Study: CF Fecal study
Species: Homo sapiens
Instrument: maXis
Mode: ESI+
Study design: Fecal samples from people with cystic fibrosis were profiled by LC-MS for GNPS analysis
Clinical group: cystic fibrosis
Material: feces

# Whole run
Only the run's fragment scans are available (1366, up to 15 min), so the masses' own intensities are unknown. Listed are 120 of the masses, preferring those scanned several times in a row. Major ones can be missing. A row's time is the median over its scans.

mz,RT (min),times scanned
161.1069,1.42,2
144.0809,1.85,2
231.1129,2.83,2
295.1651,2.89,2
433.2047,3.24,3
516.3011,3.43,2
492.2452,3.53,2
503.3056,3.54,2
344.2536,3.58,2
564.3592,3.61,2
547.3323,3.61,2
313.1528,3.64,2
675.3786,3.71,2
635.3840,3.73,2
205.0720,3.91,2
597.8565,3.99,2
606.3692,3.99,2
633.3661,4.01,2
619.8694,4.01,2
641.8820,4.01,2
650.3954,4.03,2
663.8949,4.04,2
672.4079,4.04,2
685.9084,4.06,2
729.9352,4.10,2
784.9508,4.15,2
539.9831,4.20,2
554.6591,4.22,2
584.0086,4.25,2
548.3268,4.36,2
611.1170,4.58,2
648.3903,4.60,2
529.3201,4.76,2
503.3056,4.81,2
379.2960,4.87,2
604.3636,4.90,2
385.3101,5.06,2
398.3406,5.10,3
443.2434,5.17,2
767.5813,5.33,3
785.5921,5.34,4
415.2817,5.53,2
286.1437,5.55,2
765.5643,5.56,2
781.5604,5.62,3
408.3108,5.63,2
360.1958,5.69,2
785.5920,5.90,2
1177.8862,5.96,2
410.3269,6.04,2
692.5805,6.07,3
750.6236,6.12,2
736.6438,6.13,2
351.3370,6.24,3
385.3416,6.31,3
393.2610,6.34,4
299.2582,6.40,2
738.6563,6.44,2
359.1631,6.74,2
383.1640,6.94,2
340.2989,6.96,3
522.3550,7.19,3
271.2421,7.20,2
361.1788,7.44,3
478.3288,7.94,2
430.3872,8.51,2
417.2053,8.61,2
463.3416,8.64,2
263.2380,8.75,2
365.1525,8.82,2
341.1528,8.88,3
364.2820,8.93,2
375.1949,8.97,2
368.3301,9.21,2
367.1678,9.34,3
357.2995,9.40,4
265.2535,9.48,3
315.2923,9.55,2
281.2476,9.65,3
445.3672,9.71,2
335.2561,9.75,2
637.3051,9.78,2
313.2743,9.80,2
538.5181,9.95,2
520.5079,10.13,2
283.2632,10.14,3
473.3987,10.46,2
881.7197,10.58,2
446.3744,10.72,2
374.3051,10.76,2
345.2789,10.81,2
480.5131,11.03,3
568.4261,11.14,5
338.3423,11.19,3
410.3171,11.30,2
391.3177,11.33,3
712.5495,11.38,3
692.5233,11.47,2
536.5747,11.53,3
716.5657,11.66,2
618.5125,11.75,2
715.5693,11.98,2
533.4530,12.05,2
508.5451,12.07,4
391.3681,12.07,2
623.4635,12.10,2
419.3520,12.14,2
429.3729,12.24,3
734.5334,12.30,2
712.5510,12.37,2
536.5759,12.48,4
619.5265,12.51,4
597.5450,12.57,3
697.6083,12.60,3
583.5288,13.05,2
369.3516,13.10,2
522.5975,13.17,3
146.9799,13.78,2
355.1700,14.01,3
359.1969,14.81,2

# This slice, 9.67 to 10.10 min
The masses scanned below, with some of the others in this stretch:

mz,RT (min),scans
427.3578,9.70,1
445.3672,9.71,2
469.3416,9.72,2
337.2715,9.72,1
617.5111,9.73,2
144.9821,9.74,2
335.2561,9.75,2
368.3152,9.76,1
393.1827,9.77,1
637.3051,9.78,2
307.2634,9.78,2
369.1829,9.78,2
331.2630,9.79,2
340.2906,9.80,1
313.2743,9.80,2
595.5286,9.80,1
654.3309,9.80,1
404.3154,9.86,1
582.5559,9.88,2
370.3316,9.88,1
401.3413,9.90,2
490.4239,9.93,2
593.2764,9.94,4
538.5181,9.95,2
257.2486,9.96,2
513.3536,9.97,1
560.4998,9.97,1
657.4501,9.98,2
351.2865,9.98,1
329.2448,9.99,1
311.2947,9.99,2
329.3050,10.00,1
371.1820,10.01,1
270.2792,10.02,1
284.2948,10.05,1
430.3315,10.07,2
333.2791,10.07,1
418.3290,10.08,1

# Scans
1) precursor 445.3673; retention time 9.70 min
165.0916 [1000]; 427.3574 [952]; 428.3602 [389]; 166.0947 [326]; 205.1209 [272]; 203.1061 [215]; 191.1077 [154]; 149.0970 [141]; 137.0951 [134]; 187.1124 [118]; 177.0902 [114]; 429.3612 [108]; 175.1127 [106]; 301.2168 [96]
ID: Ion C29H49O3+, likely [M+H]+ of C29H48O3; structure open. Confidence 0.81. Class: Prenol lipids.
Fragment ions:
m/z 137.0951 C9H13O+
m/z 149.0970 C10H13O+
m/z 165.0916 C10H13O2+
m/z 177.0902 C11H13O2+
m/z 187.1124 C13H15O+
m/z 191.1077 C12H15O2+
m/z 203.1061 C13H15O2+
m/z 205.1209 C13H17O2+
m/z 301.2168 C20H29O2+ (C9H20O lost)
m/z 427.3574 C29H47O2+ (H2O lost)
Candidates for C29H48O3 [M+H]+, with the chance of each:
Cc1c(C)c2c(c(C)c1O)CC(=O)C(C)(CCCC(C)CCCC(C)CCCC(C)C)O2, p=0.04
Cc1c(C)c2c(c(C)c1O)CCC(C)(CCCC(C)CCCC(C)CCCC(C)C=O)O2 (in silico), p=0.03
Cc1c(C)c2c(c(C)c1O)CCC(C)(CCCC(C)CCCC(C)CCCC1(C)CO1)O2 (in silico), p=0.03
not listed, p=0.90

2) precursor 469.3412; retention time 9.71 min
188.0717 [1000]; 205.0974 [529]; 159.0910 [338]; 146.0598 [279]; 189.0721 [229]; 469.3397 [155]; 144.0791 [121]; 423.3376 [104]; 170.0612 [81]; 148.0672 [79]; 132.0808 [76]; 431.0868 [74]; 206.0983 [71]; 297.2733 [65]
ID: FA 18:1 amide of tryptophan, C29H44N2O3, [M+H]+ (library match). The chain is known only by its carbons and double bonds. (N-acyl amide).
Fragment ions:
m/z 132.0808 C9H10N+
m/z 146.0598 C9H8NO+
m/z 159.0910 C10H11N2+
m/z 205.0974 C11H13N2O2+
m/z 423.3376 C28H43N2O+ (CH2O2 lost)
m/z 469.3397 precursor

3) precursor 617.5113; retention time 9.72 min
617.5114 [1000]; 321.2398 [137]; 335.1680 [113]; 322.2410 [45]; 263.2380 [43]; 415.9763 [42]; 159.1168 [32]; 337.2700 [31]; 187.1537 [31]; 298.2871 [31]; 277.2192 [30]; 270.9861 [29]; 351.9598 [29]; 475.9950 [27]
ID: The ion is C37H70NaO5+. A better scan would help confirm this.

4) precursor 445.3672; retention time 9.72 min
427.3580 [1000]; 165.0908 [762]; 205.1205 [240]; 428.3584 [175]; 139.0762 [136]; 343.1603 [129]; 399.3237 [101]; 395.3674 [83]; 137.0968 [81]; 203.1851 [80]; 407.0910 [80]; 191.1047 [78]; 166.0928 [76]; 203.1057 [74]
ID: Ion C29H49O3+, likely [M+H]+ of C29H48O3; structure open. Confidence 0.74.
Fragment ions:
m/z 137.0968 C9H13O+
m/z 139.0762 C8H11O2+
m/z 165.0908 C10H13O2+
m/z 203.1057 C13H15O2+
m/z 399.3237 C27H43O2+ (C2H6O lost)
m/z 427.3580 C29H47O2+ (H2O lost)

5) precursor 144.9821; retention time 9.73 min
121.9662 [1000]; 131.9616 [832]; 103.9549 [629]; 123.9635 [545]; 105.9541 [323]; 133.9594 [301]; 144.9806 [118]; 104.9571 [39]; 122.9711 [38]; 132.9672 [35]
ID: Likely inorganic or metal-containing ion. Confidence 0.80.

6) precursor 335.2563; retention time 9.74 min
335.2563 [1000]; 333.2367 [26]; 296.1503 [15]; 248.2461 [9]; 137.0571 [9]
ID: Best ion formula, uncertain: C19H36NaO3+. Another ion of the same compound would help confirm this.

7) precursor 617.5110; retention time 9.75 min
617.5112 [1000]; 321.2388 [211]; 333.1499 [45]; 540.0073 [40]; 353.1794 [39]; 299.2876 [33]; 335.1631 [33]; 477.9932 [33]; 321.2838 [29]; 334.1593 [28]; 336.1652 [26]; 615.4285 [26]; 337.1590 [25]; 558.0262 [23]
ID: The ion is C37H70NaO5+. A better scan would help confirm this.

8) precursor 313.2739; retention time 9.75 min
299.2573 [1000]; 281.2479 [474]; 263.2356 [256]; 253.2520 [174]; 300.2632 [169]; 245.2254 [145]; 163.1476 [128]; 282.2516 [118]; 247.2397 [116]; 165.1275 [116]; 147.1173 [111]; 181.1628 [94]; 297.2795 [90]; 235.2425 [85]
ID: Ion C19H37O3+, likely [M+H]+ of C19H36O3; structure open. Confidence 0.89. Class: Fatty Acyls.
Fragment ions:
m/z 147.1173 C11H15+
m/z 163.1476 C12H19+
m/z 165.1275 C11H17O+
m/z 235.2425 C17H31+ (C2H6O3 lost)
m/z 245.2254 C18H29+
m/z 253.2520 C17H33O+ (C2H4O2 lost)
m/z 263.2356 C18H31O+
m/z 281.2479 C18H33O2+ (CH4O lost)
m/z 299.2573 C18H35O3+ (CH2 lost)
Candidates for C19H36O3 [M+H]+, with the chance of each:
Methyl 10-oxooctadecanoate, CCCCCCCCC(=O)CCCCCCCCC(=O)OC, p=0.44
not listed, p=0.56

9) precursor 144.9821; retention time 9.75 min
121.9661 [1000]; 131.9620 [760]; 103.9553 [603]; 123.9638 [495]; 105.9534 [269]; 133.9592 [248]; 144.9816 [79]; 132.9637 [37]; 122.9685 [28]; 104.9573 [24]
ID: Likely inorganic or metal-containing ion. Confidence 0.80.

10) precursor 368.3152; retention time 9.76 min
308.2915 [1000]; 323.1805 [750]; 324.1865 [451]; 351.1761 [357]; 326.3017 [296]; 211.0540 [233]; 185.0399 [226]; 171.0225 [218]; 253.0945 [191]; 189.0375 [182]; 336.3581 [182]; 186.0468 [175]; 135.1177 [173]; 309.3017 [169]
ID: The ion is C22H42NO3+. A better scan would help confirm this. Much of the strong signal is not assigned to this ion.

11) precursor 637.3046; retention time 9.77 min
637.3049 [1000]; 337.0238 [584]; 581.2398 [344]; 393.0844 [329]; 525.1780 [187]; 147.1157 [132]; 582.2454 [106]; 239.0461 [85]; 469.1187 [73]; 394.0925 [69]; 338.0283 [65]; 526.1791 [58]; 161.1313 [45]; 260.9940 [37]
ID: Best ion formula, uncertain: C33H51O8P2+. Confidence 0.58.
Fragment ions:
m/z 147.1157 C11H15+
m/z 161.1313 C12H17+
m/z 239.0461 C11H12O4P+
m/z 393.0844 C15H23O8P2+
m/z 394.0925 C15H24O8P2+•
m/z 469.1187 C21H27O8P2+ (C12H24 lost)
m/z 525.1780 C25H35O8P2+ (C8H16 lost)
m/z 581.2398 C29H43O8P2+ (C4H8 lost)
m/z 637.3049 precursor
Candidates for C33H50O8P2 [M+H]+, with the chance of each:
CC(C)(C)c1ccc(OP2(=O)OCC3(CO2)COP(=O)(Oc2ccc(C(C)(C)C)cc2C(C)(C)C)OC3)c(C(C)(C)C)c1, p=0.47
not listed, p=0.53

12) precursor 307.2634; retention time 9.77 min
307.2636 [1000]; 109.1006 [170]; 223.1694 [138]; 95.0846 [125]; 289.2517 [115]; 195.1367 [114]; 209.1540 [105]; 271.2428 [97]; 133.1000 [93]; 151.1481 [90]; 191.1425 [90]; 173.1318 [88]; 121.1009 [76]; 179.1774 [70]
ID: C20H34O2, [M+H]+: FA 20:3 or an isomer (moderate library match). Double-bond position and branching are not determined. Belongs to fatty acid.
Fragment ions:
m/z 95.0846 C7H11+
m/z 109.1006 C8H13+ (C12H22O2 lost)
m/z 121.1009 C9H13+ (C11H22O2 lost)
m/z 151.1481 C11H19+ (C9H16O2 lost)
m/z 191.1425 C13H19O+ (C7H16O lost)
m/z 195.1367 C12H19O2+ (C8H16 lost)
m/z 209.1540 C13H21O2+ (C7H14 lost)
m/z 223.1694 C14H23O2+ (C6H12 lost)
m/z 271.2428 C20H31+ (2 H2O lost)
m/z 289.2517 C20H33O+ (H2O lost)
m/z 307.2636 precursor

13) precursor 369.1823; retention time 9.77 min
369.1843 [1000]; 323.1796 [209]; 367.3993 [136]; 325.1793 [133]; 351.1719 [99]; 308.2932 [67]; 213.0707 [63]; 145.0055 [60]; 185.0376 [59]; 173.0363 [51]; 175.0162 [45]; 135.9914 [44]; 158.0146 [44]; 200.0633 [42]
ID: Best ion formula, uncertain: C20H30ClO4+.

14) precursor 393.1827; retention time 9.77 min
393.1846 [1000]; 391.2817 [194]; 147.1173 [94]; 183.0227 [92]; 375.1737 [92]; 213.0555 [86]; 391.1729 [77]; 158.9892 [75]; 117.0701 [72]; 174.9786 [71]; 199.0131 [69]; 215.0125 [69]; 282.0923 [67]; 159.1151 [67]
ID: By mass alone: 147.1173 C11H15+, 117.0701 C9H9+.

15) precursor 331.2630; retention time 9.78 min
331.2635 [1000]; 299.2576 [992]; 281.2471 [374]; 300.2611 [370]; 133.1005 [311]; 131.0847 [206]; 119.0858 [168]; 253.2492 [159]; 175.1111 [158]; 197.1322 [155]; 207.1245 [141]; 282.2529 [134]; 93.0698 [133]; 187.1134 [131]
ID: Best ion formula, uncertain: C22H35O2+.

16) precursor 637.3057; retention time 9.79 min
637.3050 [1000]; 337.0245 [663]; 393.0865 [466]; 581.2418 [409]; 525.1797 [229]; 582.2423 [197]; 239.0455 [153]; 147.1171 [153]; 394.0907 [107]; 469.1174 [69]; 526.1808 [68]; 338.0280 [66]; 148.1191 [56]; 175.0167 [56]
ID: Best ion formula, uncertain: C33H51O8P2+. Confidence 0.58.
Fragment ions:
m/z 147.1171 C11H15+
m/z 393.0865 C15H23O8P2+
m/z 469.1174 C21H27O8P2+ (C12H24 lost)
m/z 525.1797 C25H35O8P2+ (C8H16 lost)
m/z 581.2418 C29H43O8P2+ (C4H8 lost)
m/z 637.3050 precursor
Candidates for C33H50O8P2 [M+H]+, with the chance of each:
CC(C)(C)c1ccc(OP2(=O)OCC3(CO2)COP(=O)(Oc2ccc(C(C)(C)C)cc2C(C)(C)C)OC3)c(C(C)(C)C)c1, p=0.47
not listed, p=0.53

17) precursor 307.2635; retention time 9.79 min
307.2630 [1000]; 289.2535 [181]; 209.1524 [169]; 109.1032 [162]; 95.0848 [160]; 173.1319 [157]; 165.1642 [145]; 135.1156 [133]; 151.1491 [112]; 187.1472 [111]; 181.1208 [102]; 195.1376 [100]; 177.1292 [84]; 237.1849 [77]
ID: The ion is C20H35O2+.

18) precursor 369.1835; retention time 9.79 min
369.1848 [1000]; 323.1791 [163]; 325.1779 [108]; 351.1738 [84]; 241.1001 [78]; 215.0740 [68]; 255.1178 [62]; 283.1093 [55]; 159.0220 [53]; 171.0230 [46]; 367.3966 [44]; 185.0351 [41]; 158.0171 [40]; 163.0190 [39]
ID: Losses from the precursor: H2O to 351.1738, CH2O2 to 323.1791.

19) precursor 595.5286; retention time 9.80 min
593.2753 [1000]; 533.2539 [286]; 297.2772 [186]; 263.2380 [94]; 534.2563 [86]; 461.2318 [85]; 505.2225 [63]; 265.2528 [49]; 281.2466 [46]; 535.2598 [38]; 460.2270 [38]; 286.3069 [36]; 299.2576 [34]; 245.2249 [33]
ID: Best ion formula, uncertain: C37H71O5+. Much of the strong signal is not assigned to this ion.

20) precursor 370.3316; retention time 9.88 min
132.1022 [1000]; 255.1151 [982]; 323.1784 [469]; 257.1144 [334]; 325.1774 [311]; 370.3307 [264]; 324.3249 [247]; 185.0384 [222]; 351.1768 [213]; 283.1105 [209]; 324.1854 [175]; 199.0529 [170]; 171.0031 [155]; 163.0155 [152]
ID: The ion is C22H44NO3+.

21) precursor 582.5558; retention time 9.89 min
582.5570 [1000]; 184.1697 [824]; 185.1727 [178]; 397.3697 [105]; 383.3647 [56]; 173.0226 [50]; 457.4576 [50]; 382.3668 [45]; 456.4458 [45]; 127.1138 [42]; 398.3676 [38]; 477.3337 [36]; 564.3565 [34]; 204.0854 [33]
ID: Tentative formulas, best first: C35H72N3O3+ 0.57. If right, neutral C35H71N3O3, [M+H]+. Under C35H72N3O3+: assigned product ions: 397.3697 C25H49O3+, 383.3647 C23H47N2O2+, 382.3668 C24H48NO2+, 184.1697 C11H22NO+.

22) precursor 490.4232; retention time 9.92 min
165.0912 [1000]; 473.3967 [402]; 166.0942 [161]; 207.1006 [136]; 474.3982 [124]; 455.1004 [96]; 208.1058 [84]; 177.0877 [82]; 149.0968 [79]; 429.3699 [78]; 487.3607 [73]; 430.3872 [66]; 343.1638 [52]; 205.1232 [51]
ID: Tentatively alpha-TOCHOPHERYL ACETATE, CC(=O)Oc1c(C)c(C)c2c(c1C)CCC(C)(CCCC(C)CCCC(C)CCCC(C)C)O2 or a related isomer (C31H52O3, [M+NH4]+). Confidence 0.63.
Fragment ions:
m/z 149.0968 C10H13O+
m/z 165.0912 C10H13O2+
m/z 205.1232 C13H17O2+
m/z 207.1006 C12H15O3+
m/z 429.3699 C29H49O2+ (C2H7NO lost)
m/z 473.3967 C31H53O3+ (NH3 lost)
Candidates for C31H52O3 [M+NH4]+, with the chance of each:
alpha-TOCHOPHERYL ACETATE, CC(=O)Oc1c(C)c(C)c2c(c1C)CCC(C)(CCCC(C)CCCC(C)CCCC(C)C)O2, p=0.47
CCCCCCCCCCCCCCCCC1(C)CCc2c(C)c(OC(C)=O)c(C)c(C)c2O1, p=0.07
C=C(CCCC(C)CCCC(C)CCCC(C)C)CCc1c(C)c(OC(C)=O)c(C)c(C)c1O, p=0.05
CC(=O)Cc1c(O)c(C)c(C)c2c1CCC(C)(CCCC(C)CCCC(C)CCCC(C)C)O2, p=0.04
not listed, p=0.37

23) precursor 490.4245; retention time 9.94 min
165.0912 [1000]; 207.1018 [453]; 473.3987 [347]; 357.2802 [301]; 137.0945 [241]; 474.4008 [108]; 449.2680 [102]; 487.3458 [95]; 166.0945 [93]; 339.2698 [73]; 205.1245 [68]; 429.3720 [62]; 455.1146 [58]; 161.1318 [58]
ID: Tentatively alpha-TOCHOPHERYL ACETATE, CC(=O)Oc1c(C)c(C)c2c(c1C)CCC(C)(CCCC(C)CCCC(C)CCCC(C)C)O2 or a related isomer (C31H52O3, [M+NH4]+). Confidence 0.61.
Fragment ions:
m/z 161.1318 C12H17+
m/z 165.0912 C10H13O2+
m/z 207.1018 C12H15O3+
m/z 429.3720 C29H49O2+ (C2H7NO lost)
m/z 473.3987 C31H53O3+ (NH3 lost)
Candidates for C31H52O3 [M+NH4]+, with the chance of each:
alpha-TOCHOPHERYL ACETATE, CC(=O)Oc1c(C)c(C)c2c(c1C)CCC(C)(CCCC(C)CCCC(C)CCCC(C)C)O2, p=0.45
CCCCCCCCCCCCCCCCC1(C)CCc2c(C)c(OC(C)=O)c(C)c(C)c2O1, p=0.07
C=C(CCCC(C)CCCC(C)CCCC(C)C)CCc1c(C)c(OC(C)=O)c(C)c(C)c1O, p=0.05
CC(=O)Cc1c(O)c(C)c(C)c2c1CCC(C)(CCCC(C)CCCC(C)CCCC(C)C)O2, p=0.04
not listed, p=0.39

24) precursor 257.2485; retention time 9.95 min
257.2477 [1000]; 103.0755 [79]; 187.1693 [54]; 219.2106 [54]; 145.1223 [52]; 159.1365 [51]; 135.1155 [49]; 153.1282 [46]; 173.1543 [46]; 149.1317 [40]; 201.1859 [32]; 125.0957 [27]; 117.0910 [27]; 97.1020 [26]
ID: Best ion formula, uncertain: C16H33O2+.

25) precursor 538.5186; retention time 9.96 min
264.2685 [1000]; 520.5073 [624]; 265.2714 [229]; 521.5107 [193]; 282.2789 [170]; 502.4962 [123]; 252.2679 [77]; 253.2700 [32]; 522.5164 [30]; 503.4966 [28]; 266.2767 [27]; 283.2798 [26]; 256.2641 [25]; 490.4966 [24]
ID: Cer 18:1;O2/16:0, C34H67NO3, [M+H]+; ceramide by its class-specific fragments. Double-bond positions are not determined.
Fragment ions:
m/z 252.2679 C17H34N+
m/z 264.2685 C18H34N+
m/z 282.2789 C18H36NO+
m/z 502.4962 C34H64NO+ (2 H2O lost)
m/z 520.5073 C34H66NO2+ (H2O lost)

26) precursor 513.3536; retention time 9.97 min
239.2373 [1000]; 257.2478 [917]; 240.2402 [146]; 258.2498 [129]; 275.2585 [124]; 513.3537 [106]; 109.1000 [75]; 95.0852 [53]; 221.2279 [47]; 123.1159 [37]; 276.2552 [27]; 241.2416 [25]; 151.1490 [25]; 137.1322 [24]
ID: By mass alone: 95.0852 C7H11+. Tentative formulas, best first: C27H49N2O7+ 0.13.

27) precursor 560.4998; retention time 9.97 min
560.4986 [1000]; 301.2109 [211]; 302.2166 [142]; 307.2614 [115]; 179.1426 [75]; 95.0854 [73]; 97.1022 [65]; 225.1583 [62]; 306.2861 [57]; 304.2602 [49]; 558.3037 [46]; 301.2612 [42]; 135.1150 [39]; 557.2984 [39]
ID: Appears at about the same time as scan 25, and the two masses fit one molecule, C34H67NO3, as [M+H]+ there and [M+Na]+ here. So this ion is probably C34H67NNaO3+.

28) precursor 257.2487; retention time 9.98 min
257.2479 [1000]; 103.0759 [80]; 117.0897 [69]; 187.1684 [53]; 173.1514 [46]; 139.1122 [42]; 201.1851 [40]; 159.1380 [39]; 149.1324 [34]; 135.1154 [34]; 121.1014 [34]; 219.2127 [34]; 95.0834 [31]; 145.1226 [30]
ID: Best ion formula, uncertain: C16H33O2+.

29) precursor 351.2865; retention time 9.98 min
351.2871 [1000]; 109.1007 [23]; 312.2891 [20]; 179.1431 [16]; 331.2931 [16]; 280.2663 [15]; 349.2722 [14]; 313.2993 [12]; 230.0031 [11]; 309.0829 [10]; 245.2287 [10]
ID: The ion is C20H40NaO3+. Another ion of the same compound would help confirm this.

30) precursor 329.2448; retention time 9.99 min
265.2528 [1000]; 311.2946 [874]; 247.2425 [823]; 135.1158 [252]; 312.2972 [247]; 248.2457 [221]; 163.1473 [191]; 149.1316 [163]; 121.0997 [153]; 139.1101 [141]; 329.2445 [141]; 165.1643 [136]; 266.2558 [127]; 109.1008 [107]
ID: By mass alone: 165.1643 C12H21+, 163.1473 C12H19+, 149.1316 C11H17+, 109.1008 C8H13+.

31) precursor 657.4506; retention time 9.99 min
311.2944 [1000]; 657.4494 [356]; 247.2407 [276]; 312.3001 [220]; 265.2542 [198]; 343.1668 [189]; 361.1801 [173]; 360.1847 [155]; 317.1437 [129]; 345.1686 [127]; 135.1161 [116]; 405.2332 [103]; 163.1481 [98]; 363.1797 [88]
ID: By mass alone: 163.1481 C12H19+, 135.1161 C10H15+.

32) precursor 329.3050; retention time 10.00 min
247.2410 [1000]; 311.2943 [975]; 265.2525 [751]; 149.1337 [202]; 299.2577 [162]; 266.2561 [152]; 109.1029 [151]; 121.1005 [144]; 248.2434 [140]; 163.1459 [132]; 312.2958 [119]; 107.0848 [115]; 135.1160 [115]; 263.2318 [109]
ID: Ion C20H41O3+, likely [M+H]+ of C20H40O3; structure open. Confidence 0.95. Class: Fatty Acyls.
Fragment ions:
m/z 107.0848 C8H11+
m/z 121.1005 C9H13+
m/z 135.1160 C10H15+
m/z 247.2410 C18H31+
m/z 265.2525 C18H33O+
m/z 299.2577 C18H35O3+ (C2H6 lost)
m/z 311.2943 C20H39O2+ (H2O lost)
Candidates for C20H40O3 [M+H]+, with the chance of each:
ethyl 12-hydroxyoctadecanoate, CCCCCCC(O)CCCCCCCCCCC(=O)OCC, p=0.09
ethyl 10-hydroxyoctadecanoate, CCCCCCCCC(O)CCCCCCCCC(=O)OCC, p=0.07
ethyl 9-hydroxyoctadecanoate, CCCCCCCCCC(O)CCCCCCCC(=O)OCC, p=0.06
not listed, p=0.78

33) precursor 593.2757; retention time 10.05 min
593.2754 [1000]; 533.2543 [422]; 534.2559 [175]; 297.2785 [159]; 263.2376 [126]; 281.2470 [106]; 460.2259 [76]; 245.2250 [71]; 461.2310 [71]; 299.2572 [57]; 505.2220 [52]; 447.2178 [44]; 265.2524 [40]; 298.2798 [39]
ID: Best ion formula, uncertain: C35H37N4O5+.

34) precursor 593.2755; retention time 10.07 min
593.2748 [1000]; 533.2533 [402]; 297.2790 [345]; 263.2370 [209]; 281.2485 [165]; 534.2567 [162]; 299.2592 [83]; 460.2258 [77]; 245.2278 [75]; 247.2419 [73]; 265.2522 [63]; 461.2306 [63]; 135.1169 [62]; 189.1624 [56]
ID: Best ion formula, uncertain: C35H37N4O5+. A better scan would help confirm this.

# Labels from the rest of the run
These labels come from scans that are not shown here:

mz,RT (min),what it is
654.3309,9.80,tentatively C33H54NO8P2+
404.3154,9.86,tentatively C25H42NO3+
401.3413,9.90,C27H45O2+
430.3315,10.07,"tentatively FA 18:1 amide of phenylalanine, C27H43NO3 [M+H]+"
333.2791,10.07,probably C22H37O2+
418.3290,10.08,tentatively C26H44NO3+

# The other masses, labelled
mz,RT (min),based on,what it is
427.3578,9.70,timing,probably [M+H-H2O]+ of the molecule that gives 445.3672 (C29H48O3)
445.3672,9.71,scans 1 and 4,probably C29H48O3 [M+H]+
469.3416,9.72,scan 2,"putatively FA 18:1 amide of tryptophan, C29H44N2O3 [M+H]+"
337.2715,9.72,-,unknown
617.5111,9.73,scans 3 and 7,probably C37H70NaO5+
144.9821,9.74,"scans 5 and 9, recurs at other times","probably an inorganic or metal-containing ion (perhaps background, or a peak's tail)"
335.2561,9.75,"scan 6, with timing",probably [M+Na]+ of the molecule that gives 313.2743 (C19H36O3)
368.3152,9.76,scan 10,probably C22H42NO3+ (the spectrum may be mixed)
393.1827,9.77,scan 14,unknown
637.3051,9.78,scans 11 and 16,tentatively C33H51O8P2+
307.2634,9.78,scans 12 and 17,"tentatively FA 20:3 or an isomer, C20H34O2 [M+H]+"
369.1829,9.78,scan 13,tentatively C20H30ClO4+
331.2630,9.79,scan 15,tentatively C22H35O2+
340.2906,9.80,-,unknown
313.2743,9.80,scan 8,probably C19H36O3 [M+H]+
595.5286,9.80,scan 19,tentatively C37H71O5+ (the spectrum may be mixed)
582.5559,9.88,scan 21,unknown
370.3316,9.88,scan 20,probably C22H44NO3+
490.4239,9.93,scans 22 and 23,"tentatively alpha-TOCHOPHERYL ACETATE or an isomer, C31H52O3 [M+NH4]+"
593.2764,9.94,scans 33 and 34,tentatively C35H37N4O5+
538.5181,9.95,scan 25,"Cer 18:1;O2/16:0, C34H67NO3 [M+H]+"
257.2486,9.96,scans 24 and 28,tentatively C16H33O2+
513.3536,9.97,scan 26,unknown
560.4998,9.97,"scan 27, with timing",probably [M+Na]+ of the molecule that gives 538.5181 (Cer 18:1;O2/16:0)
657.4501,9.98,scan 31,unknown
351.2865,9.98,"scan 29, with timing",probably [M+Na]+ of the molecule that gives 329.3050 (C20H40O3)
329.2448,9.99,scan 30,unknown
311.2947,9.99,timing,probably [M+H-H2O]+ of the molecule that gives 329.3050 (C20H40O3)
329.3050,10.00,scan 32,probably C20H40O3 [M+H]+
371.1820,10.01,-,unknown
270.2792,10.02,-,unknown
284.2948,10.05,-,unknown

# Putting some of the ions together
- At 9.71 min, 2 masses probably come from one molecule, C29H48O3: 445.3672 [M+H]+ and 427.3578 [M+H-H2O]+.
- At 9.80 min, 2 masses probably come from one molecule, C19H36O3: 313.2743 [M+H]+ and 335.2561 [M+Na]+.
- At 9.95 min, 2 masses probably come from one molecule, Cer 18:1;O2/16:0 (C34H67NO3): 538.5181 [M+H]+ and 560.4998 [M+Na]+.
- At 10.00 min, 3 masses probably come from one molecule, C20H40O3: 329.3050 [M+H]+, 351.2865 [M+Na]+ and 311.2947 [M+H-H2O]+.